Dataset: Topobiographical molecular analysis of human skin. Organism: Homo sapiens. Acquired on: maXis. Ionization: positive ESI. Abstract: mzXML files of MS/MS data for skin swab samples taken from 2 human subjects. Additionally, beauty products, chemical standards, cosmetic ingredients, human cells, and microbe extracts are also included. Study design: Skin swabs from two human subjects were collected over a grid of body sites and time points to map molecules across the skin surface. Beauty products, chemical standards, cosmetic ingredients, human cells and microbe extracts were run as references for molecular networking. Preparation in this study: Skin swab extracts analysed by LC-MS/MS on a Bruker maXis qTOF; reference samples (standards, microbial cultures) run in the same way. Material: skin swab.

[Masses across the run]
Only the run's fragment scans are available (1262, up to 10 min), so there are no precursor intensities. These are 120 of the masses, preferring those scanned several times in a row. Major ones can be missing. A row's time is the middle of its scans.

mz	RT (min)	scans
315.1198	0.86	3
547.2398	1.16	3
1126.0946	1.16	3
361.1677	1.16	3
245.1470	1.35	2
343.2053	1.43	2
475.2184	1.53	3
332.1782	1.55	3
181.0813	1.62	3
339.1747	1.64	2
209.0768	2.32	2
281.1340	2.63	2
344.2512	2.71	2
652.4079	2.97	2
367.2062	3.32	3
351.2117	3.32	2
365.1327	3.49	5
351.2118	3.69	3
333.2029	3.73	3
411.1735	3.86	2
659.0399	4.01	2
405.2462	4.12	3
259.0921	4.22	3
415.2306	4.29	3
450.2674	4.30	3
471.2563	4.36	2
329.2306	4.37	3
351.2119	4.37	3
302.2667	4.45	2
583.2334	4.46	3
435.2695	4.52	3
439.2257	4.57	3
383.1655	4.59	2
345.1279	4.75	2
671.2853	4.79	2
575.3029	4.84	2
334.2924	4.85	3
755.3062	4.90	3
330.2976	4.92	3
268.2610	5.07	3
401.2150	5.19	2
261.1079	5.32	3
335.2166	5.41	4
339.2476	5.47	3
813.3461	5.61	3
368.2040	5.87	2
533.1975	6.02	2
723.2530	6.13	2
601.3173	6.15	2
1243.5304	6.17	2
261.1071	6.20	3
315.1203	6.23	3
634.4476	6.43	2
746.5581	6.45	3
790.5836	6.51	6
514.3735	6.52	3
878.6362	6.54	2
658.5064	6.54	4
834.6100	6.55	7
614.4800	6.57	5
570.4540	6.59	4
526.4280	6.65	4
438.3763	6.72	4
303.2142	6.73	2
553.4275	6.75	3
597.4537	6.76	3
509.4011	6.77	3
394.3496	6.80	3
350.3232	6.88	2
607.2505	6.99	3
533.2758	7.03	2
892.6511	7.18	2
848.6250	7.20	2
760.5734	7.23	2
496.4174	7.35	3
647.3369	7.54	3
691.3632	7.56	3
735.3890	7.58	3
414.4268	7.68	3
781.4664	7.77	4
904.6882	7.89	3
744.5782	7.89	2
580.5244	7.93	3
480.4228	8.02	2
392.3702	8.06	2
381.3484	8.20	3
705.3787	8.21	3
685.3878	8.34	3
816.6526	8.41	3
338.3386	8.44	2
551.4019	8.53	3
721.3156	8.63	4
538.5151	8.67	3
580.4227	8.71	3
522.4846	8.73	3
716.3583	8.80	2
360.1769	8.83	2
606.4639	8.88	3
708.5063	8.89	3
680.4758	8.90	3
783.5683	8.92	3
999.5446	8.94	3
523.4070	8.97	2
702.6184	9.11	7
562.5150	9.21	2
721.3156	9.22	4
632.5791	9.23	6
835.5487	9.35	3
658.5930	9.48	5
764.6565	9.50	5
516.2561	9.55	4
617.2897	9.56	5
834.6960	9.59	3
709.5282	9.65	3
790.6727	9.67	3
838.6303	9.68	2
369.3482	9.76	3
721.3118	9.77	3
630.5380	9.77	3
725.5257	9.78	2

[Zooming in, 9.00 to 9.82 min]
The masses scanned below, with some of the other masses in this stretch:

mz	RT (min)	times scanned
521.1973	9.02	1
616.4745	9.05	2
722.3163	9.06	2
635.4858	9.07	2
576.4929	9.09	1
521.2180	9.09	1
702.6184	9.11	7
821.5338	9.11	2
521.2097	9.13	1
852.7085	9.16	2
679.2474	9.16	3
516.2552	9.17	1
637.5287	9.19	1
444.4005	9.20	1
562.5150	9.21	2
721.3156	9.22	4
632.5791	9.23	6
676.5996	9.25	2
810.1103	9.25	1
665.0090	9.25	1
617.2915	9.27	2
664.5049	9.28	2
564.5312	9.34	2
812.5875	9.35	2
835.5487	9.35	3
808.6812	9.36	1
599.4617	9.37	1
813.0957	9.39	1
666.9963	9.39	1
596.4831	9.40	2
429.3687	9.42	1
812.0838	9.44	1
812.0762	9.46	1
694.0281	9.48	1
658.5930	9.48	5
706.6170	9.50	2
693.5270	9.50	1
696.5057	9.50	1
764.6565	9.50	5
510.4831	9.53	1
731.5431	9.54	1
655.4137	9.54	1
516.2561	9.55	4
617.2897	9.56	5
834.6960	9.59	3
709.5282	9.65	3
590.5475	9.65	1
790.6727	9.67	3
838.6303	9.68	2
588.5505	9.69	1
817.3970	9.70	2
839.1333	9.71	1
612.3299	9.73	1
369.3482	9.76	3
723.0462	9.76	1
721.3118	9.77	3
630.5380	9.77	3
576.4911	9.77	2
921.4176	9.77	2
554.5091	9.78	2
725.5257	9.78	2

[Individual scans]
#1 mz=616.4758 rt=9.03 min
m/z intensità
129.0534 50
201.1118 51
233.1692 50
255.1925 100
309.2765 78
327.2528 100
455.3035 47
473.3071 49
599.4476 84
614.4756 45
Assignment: The ion is C34H66NO8+. This scan alone may not settle the call. (p = 0.95).
Fragment ions: 129.0534: C6H9O3+ | 201.1118: C10H17O4+ | 255.1925: C15H27O3+ | 309.2765: C20H37O2+ | 327.2528: C19H35O4+ | 473.3071: C25H45O8+ | 599.4476: C34H63O8+ loss of NH3

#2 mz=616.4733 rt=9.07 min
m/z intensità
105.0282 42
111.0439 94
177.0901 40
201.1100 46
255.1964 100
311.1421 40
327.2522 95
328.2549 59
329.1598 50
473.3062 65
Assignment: Ion formula probably C34H66NO8+. This scan alone may not settle the call.

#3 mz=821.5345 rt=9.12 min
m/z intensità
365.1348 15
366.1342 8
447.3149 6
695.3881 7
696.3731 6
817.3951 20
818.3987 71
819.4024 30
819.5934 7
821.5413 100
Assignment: Ion formula probably C44H78NaO12+. This ion alone may not settle the call. Some main peaks are unassigned, so the spectrum may be mixed.

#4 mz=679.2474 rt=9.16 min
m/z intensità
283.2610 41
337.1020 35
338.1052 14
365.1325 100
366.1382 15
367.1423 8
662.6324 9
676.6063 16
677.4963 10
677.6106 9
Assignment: Ion formula probably C35H35N8O5S+. (p = 0.58).
Ranked candidates for C35H34N8O5S [M+H]+: [C-]#[N+]C(=Cc1cc2c(s1)-c1ccc(N(C)CCOC(=O)NCc3ccc(COc4nc(N)nc5nc[nH]c45)cc3)cc1C2(C)C)C(=O)OC, p=0.20 | COC(=O)C(C#N)=Cc1cc2c(s1)-c1ccc(N(C)CCOC(=O)NCc3ccc(COc4nc(N)nc5nc[nH]c45)cc3)cc1C2(C)C, p=0.11 | none of these, p=0.69

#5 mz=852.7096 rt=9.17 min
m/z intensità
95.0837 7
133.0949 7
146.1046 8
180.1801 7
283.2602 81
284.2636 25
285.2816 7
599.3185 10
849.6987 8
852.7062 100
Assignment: Ion formula probably C54H94NO6+.
Fragment ions: 95.0837: C7H11+ | 283.2602: C18H35O2+

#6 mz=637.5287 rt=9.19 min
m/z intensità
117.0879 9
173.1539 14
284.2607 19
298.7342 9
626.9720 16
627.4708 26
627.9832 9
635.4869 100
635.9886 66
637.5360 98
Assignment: Ion formula probably C39H71O6+. The selected precursor is its M+2 isotope peak.

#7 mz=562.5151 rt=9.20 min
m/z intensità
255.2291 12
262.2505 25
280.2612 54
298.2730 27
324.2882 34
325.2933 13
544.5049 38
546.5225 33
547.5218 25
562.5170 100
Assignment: Likely the lipid Cer 36:3;O2 (C36H67NO3, [M+H]+). (p = 0.75).
Fragment ions: 255.2291: C16H31O2+ | 262.2505: C18H32N+ | 280.2612: C18H34NO+ | 298.2730: C18H36NO2+ | 324.2882: C20H38NO2+ | 544.5049: C36H66NO2+ loss of H2O | 562.5170: C36H68NO3+ precursor

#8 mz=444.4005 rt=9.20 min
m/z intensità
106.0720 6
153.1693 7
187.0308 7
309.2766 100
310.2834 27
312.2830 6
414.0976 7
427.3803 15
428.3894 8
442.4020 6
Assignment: The ion is C26H54NO4+. This scan alone may not settle the call. Some main peaks are unassigned, so the spectrum may be mixed.

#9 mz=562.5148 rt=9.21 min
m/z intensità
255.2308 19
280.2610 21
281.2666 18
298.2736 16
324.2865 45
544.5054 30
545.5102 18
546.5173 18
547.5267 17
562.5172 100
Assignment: Likely the lipid Cer 36:3;O2 (C36H67NO3, [M+H]+). This scan alone may not settle the call. (p = 0.70).
Fragment ions: 255.2308: C16H31O2+ | 280.2610: C18H34NO+ | 298.2736: C18H36NO2+ | 324.2865: C20H38NO2+ | 544.5054: C36H66NO2+ loss of H2O | 562.5172: C36H68NO3+ precursor

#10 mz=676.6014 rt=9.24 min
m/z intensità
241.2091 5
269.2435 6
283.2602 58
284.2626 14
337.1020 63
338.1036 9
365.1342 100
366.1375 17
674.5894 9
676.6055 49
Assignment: Reads as inorganic or metal-containing ion. This scan alone may not settle the call. (p = 0.73)

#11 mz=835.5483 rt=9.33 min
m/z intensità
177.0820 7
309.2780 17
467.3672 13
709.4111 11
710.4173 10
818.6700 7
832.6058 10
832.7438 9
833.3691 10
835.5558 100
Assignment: Ion formula probably C45H80NaO12+. This ion alone may not settle the call. (p = 0.71).
Fragment ions: 709.4111: C36H62NaO12+ | 835.5558: C45H80NaO12+ precursor

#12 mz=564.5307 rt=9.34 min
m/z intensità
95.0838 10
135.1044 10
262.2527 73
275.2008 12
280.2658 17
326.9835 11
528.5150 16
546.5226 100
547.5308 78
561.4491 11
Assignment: Likely formula C36H69NO3 ([M+H]+, ion C36H70NO3+). (p = 0.84).
Fragment ions: 95.0838: C7H11+ | 262.2527: C18H32N+ | 275.2008: C18H27O2+ | 528.5150: C36H66NO+ loss of 2 H2O | 546.5226: C36H68NO2+ loss of H2O

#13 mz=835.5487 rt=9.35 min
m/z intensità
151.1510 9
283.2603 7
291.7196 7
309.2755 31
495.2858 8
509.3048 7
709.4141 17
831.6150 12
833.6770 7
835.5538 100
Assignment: Ion formula probably C45H80NaO12+. This ion alone may not settle the call. (p = 0.73).
Fragment ions: 283.2603: C18H35O2+ | 495.2858: C25H44NaO8+ | 709.4141: C36H62NaO12+ | 835.5538: C45H80NaO12+ precursor

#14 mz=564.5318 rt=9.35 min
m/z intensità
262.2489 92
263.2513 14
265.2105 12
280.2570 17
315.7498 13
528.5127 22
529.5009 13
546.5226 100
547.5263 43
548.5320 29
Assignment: Likely formula C36H69NO3 ([M+H]+, ion C36H70NO3+). (p = 0.80).
Fragment ions: 262.2489: C18H32N+ | 528.5127: C36H66NO+ loss of 2 H2O | 529.5009: C36H65O2+ loss of H2O + NH3 | 546.5226: C36H68NO2+ loss of H2O

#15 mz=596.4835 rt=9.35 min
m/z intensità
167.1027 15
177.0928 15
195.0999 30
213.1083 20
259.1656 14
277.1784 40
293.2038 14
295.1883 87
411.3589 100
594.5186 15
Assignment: Ion formula probably C35H66NO6+. This scan alone may not settle the call.

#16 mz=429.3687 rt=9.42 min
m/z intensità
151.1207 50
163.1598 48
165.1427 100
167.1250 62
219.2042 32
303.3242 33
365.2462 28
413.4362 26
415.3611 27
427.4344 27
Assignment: Ion formula probably C29H49O2+. This scan alone may not settle the call. Some main peaks are unassigned, so the spectrum may be mixed.

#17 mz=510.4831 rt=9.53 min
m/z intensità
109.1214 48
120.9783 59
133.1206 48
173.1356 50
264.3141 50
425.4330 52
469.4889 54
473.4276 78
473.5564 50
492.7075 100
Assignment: Ion formula probably C32H64NO3+. This scan alone may not settle the call. Some main peaks are unassigned, so the spectrum may be mixed.

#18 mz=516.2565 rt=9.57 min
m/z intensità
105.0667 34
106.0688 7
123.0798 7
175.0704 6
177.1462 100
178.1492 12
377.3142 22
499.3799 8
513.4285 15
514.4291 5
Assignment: Likely formula C28H34O8 ([M+NH4]+, ion C28H38NO8+). This scan alone may not settle the call. (p = 0.81).
Fragment ions: 123.0798: C8H11O+ | 177.1462: C9H21O3+

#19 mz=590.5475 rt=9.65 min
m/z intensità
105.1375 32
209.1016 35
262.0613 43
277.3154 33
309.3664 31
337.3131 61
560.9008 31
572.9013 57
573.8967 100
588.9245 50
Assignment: Ion formula probably C38H72NO3+. This ion alone may not settle the call. Some main peaks are unassigned, so the spectrum may be mixed.

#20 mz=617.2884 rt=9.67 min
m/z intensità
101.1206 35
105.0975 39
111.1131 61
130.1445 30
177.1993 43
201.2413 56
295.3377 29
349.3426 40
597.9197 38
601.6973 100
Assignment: Ion formula probably C31H46NaO11+. This ion alone may not settle the call.

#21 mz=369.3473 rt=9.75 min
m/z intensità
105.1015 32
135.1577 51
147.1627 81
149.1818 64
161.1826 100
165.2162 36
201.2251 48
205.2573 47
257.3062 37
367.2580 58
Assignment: Ion formula probably C27H45+. This scan alone may not settle the call. Some main peaks are unassigned, so the spectrum may be mixed.

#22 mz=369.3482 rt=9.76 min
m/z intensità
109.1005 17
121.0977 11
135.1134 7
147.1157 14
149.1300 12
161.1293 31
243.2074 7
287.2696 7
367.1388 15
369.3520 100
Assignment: Ion formula probably C27H45+. (p = 0.72).
Ranked candidates for C27H46O [M+H-H2O]+: Cholesterol, CC(C)CCCC(C)C1CCC2C3CC=C4CC(O)CCC4(C)C3CCC12C, p=0.10 | none of these, p=0.90
Fragment ions: 109.1005: C8H13+ | 147.1157: C11H15+ | 149.1300: C11H17+ | 243.2074: C18H27+ | 287.2696: C21H35+ loss of C6H10 | 369.3520: C27H45+ precursor

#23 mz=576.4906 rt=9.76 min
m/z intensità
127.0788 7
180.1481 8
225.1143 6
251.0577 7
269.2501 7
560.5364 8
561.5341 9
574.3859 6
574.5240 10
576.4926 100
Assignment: The ion is C34H67NNaO4+. This ion alone may not settle the call.

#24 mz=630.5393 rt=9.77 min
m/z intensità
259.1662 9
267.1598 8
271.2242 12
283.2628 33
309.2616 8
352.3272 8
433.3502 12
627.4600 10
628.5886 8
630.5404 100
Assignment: Ion formula probably C38H73NNaO4+. This ion alone may not settle the call.

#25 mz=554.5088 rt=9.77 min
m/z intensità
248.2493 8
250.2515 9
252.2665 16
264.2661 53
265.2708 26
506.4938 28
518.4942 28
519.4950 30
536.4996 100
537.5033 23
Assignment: Likely the lipid Cer 34:1;O3 (C34H67NO4, [M+H]+). (p = 0.75).
Fragment ions: 250.2515: C17H32N+ | 252.2665: C17H34N+ | 264.2661: C18H34N+ | 506.4938: C33H64NO2+ loss of CH4O2 | 518.4942: C34H64NO2+ loss of 2 H2O | 536.4996: C34H66NO3+ loss of H2O

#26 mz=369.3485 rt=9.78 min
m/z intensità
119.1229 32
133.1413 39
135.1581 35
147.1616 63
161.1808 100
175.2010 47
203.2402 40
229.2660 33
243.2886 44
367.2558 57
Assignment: Ion formula probably C27H45+. This scan alone may not settle the call. Some main peaks are unassigned, so the spectrum may be mixed.

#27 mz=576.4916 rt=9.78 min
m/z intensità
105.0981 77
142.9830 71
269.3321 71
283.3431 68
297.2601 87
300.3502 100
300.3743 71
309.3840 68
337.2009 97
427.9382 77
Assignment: Appears at about the same time as scan 25, and the two masses fit one molecule, C34H67NO4, as [M+H]+ there and [M+Na]+ here. That would make the ion C34H67NNaO4+.

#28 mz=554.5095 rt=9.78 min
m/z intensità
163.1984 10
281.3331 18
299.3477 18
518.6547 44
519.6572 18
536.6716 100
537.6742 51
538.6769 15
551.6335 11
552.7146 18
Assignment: The ion is C34H68NO4+. This scan alone may not settle the call. Some main peaks are unassigned, so the spectrum may be mixed.

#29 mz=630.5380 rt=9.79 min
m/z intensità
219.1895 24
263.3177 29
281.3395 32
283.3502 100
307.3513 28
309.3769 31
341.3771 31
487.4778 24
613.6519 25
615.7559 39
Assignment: Ion formula probably C38H73NNaO4+. This ion alone may not settle the call. Some main peaks are unassigned, so the spectrum may be mixed.

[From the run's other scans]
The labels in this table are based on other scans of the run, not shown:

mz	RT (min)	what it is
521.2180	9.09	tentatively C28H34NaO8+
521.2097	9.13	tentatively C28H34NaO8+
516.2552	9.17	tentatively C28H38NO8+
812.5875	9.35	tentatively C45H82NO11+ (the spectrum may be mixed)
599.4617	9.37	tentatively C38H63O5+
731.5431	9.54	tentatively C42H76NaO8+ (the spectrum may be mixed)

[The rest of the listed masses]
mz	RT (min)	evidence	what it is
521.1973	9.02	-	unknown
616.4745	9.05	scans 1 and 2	probably C34H66NO8+
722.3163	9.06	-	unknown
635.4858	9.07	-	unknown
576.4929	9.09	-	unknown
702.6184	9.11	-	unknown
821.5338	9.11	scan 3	tentatively C44H78NaO12+ (the spectrum may be mixed)
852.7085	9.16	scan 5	tentatively C54H94NO6+
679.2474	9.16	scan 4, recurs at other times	tentatively C35H35N8O5S+ (perhaps background, or a peak's tail)
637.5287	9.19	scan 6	perhaps an isotope peak of C39H71O6+
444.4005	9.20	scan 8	probably C26H54NO4+ (the spectrum may be mixed)
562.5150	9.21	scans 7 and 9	likely Cer 36:3;O2, C36H67NO3 [M+H]+
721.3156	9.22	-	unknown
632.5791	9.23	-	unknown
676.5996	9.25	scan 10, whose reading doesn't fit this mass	unknown
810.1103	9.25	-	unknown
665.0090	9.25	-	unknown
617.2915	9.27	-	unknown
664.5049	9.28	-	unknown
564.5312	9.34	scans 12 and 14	probably C36H69NO3 [M+H]+
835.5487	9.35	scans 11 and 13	tentatively C45H80NaO12+
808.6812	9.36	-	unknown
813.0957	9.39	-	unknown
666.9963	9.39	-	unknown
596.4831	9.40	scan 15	tentatively C35H66NO6+
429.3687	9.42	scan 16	tentatively C29H49O2+ (the spectrum may be mixed)
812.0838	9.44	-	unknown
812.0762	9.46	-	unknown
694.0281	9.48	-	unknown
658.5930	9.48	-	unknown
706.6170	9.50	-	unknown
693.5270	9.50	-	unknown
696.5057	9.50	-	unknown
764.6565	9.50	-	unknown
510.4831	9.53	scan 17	tentatively C32H64NO3+ (the spectrum may be mixed)
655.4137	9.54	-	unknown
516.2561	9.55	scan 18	probably C28H34O8 [M+NH4]+
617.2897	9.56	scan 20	tentatively C31H46NaO11+
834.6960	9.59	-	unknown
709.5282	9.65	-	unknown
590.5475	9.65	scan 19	tentatively C38H72NO3+ (the spectrum may be mixed)
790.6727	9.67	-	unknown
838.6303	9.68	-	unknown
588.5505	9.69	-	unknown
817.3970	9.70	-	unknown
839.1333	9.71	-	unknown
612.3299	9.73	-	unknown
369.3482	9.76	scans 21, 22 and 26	tentatively C27H45+ (the spectrum may be mixed)
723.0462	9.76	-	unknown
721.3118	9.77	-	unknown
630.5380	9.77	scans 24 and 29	tentatively C38H73NNaO4+
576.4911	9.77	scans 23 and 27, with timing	probably [M+Na]+ of the molecule that gives 554.5091 (likely Cer 34:1;O3)
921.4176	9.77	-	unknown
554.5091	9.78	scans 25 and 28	likely Cer 34:1;O3, C34H67NO4 [M+H]+
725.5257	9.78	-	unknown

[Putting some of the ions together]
- At 9.78 min, 2 masses probably come from one molecule, likely Cer 34:1;O3 (C34H67NO4): 554.5091 [M+H]+ and 576.4911 [M+Na]+.